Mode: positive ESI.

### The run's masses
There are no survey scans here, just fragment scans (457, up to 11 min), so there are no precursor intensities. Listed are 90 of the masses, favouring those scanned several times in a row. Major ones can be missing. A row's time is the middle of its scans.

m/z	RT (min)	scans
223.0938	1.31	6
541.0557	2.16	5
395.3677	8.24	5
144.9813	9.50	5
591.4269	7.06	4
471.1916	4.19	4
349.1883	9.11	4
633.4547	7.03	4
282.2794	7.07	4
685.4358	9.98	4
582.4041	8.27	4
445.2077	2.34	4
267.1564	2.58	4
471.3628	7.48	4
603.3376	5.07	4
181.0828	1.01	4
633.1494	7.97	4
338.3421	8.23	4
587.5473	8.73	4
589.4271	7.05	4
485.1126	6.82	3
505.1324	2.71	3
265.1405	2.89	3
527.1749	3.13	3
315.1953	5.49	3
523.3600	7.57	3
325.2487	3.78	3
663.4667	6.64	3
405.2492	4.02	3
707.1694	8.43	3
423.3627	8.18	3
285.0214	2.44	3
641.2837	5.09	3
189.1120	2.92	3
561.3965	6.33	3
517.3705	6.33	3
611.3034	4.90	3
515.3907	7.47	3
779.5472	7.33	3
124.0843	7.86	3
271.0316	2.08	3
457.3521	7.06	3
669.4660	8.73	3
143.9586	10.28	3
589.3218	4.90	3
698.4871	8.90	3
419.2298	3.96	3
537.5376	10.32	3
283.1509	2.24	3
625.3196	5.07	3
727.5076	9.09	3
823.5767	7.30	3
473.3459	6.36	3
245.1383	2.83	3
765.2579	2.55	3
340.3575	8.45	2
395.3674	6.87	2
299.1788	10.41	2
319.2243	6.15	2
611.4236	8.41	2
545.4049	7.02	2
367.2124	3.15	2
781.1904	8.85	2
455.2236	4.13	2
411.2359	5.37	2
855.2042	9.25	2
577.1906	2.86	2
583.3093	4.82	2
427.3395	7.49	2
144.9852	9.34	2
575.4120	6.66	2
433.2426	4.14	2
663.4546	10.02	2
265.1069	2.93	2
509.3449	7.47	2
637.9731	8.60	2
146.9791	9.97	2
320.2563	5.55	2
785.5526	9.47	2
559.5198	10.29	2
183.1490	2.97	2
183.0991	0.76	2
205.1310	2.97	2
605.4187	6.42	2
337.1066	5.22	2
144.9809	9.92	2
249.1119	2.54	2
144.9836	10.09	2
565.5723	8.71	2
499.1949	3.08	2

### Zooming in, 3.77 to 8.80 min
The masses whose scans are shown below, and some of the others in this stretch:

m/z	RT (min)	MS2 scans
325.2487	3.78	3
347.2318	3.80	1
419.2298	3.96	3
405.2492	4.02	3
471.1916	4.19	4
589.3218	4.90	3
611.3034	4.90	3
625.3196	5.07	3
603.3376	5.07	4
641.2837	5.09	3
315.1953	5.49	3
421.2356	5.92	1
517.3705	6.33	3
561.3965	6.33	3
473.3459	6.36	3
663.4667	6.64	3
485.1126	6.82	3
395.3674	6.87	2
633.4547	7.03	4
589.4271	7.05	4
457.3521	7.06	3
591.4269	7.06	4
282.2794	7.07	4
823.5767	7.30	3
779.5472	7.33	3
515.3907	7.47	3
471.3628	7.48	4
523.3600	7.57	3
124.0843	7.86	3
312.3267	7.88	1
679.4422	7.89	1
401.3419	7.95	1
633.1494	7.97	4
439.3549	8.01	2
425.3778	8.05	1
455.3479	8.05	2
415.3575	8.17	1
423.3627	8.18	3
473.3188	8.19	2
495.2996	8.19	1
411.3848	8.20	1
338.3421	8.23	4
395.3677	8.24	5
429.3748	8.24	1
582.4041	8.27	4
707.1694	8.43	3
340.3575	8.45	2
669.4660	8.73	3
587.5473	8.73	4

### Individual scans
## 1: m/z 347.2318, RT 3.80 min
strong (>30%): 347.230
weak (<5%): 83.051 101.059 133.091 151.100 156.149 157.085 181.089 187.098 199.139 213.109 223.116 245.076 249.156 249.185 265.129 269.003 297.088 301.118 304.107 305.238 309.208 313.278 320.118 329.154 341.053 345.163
Best ion formula, uncertain: C18H32N2NaO3+. This ion alone may not settle the call.

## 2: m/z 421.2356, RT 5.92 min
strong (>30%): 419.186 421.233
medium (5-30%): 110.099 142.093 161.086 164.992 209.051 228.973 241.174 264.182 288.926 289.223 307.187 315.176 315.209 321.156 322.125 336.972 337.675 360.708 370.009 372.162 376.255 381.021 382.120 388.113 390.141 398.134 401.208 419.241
Best ion formula, uncertain: C25H34NaO4+. This ion alone may not settle the call.

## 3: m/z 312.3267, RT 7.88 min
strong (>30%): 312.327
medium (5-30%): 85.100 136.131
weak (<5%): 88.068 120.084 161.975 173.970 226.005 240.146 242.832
Composition C20H42NO+; not identified further. This scan alone may not settle the call.

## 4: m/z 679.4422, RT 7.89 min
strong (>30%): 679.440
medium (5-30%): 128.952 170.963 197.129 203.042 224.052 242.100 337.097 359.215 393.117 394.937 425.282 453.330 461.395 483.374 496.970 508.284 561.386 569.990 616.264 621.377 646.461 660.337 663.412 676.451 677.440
Best ion formula, uncertain: C36H64NaO10+. This ion alone may not settle the call.

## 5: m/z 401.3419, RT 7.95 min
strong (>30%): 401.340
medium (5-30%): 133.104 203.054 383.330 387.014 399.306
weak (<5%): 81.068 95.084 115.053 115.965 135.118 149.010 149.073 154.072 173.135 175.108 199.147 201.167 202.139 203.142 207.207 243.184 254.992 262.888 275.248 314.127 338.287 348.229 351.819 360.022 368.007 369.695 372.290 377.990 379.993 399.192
Best ion formula, uncertain: C27H45O2+.

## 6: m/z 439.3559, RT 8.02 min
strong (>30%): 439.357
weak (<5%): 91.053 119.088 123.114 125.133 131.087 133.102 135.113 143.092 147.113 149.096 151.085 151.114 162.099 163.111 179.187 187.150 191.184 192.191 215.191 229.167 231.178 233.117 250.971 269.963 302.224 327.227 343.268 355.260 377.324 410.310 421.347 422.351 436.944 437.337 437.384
Best ion formula, uncertain: C30H47O2+. This scan alone may not settle the call.

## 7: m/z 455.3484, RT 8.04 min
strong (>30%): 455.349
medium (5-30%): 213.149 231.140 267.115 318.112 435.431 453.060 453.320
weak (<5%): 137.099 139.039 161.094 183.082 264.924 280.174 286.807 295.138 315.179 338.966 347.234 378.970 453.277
Best ion formula, uncertain: C28H48NaO3+. This ion alone may not settle the call.

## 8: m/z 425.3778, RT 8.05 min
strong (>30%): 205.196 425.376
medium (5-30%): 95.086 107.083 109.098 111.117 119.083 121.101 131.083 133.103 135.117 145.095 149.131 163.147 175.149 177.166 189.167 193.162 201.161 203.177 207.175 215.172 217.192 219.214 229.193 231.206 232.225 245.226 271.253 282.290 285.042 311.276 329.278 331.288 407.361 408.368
Composition C30H49O+; not identified further.

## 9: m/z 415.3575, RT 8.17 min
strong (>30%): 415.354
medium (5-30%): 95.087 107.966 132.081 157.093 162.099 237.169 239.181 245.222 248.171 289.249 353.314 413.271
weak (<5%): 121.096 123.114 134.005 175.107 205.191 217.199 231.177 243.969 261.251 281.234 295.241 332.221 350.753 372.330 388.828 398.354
Best ion formula, uncertain: C28H47O2+. This scan alone may not settle the call.

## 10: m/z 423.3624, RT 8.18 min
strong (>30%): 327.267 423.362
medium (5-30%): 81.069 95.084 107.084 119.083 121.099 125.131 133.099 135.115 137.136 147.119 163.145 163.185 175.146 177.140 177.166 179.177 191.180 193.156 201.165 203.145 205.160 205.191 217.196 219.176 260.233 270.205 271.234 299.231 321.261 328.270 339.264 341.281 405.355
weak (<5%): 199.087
Composition C30H47O+; not identified further. This scan alone may not settle the call.

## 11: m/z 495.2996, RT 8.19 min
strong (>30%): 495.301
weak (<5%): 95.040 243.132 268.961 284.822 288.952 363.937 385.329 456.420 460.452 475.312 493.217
Composition C29H45NaO3P+; not identified further. This ion alone may not settle the call.

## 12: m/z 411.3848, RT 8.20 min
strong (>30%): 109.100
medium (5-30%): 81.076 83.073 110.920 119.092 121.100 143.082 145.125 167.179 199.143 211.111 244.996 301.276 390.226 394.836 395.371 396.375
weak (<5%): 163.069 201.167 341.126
Composition C26H51O3+; not identified further. This scan alone may not settle the call. Much of the strong signal is not assigned to this ion.

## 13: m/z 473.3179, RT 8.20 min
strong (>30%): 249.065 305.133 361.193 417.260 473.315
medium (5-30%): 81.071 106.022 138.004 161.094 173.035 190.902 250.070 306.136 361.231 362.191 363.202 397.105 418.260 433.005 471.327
Best ion formula, uncertain: C31H41N2O2+. This scan alone may not settle the call.

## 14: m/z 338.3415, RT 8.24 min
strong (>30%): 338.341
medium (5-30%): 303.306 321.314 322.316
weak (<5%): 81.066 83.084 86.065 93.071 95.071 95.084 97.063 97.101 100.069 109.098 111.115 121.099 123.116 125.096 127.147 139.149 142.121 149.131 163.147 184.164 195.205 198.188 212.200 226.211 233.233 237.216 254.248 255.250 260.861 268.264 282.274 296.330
Probably FA 22:1 amide, C22H43NO, as [M+H]+.

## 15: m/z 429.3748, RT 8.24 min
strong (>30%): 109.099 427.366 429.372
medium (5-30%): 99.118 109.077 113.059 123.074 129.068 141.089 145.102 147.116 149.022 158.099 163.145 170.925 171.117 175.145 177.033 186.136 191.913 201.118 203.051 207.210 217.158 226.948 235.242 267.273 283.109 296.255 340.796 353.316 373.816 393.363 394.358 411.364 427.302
Composition C29H49O2+; not identified further. This scan alone may not settle the call. Much of the strong signal is not assigned to this ion.

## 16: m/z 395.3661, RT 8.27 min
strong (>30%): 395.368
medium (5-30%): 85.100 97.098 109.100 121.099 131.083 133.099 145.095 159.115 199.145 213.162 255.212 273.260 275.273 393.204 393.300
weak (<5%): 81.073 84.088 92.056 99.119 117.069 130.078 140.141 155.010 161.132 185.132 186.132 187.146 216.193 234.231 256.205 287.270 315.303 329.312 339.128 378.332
Composition C29H47+; not identified further. This scan alone may not settle the call.

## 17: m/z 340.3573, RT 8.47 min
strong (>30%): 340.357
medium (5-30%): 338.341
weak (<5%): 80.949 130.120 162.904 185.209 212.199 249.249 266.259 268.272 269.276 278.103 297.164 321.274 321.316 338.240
Best ion formula, uncertain: C22H46NO+.

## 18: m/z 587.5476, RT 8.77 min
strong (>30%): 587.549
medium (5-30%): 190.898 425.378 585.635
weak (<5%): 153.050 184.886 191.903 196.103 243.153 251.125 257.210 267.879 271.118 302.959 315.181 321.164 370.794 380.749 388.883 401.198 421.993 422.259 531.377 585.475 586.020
Best ion formula, uncertain: C36H72N2NaO2+. This ion alone may not settle the call.

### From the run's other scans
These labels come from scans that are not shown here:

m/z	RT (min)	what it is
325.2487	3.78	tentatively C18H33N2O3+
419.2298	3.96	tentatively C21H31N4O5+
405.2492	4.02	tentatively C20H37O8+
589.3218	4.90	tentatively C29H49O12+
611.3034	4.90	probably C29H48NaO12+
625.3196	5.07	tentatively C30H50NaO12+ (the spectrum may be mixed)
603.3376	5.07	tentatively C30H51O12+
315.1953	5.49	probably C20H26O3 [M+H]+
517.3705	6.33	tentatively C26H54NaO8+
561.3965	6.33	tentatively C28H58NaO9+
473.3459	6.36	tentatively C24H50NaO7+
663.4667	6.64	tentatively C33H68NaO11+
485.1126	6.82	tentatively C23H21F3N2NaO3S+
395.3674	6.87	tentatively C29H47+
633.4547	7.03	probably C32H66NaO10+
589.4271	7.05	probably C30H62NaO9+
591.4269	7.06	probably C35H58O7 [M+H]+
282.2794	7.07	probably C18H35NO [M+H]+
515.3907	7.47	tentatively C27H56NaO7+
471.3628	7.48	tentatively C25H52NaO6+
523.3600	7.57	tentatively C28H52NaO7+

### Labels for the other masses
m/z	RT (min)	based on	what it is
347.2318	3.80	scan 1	tentatively C18H32N2NaO3+
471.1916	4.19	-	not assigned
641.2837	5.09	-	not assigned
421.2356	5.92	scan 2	tentatively C25H34NaO4+
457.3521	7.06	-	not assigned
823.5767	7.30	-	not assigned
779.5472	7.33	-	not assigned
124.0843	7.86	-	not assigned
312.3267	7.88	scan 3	probably C20H42NO+
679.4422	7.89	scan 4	tentatively C36H64NaO10+
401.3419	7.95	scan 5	tentatively C27H45O2+
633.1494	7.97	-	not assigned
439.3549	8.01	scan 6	tentatively C30H47O2+
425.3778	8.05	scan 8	probably C30H49O+
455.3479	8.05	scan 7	tentatively C28H48NaO3+
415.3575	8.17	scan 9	tentatively C28H47O2+
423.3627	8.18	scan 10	probably C30H47O+
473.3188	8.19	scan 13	tentatively C31H41N2O2+
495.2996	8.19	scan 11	probably C29H45NaO3P+
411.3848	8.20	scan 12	probably C26H51O3+ (the spectrum may be mixed)
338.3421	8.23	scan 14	likely FA 22:1 amide, C22H43NO [M+H]+, usually a lab contaminant
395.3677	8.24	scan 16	probably C29H47+
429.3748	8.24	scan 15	probably C29H49O2+ (the spectrum may be mixed)
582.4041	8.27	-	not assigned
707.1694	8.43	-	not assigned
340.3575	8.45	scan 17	tentatively C22H46NO+
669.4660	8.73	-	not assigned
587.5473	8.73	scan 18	tentatively C36H72N2NaO2+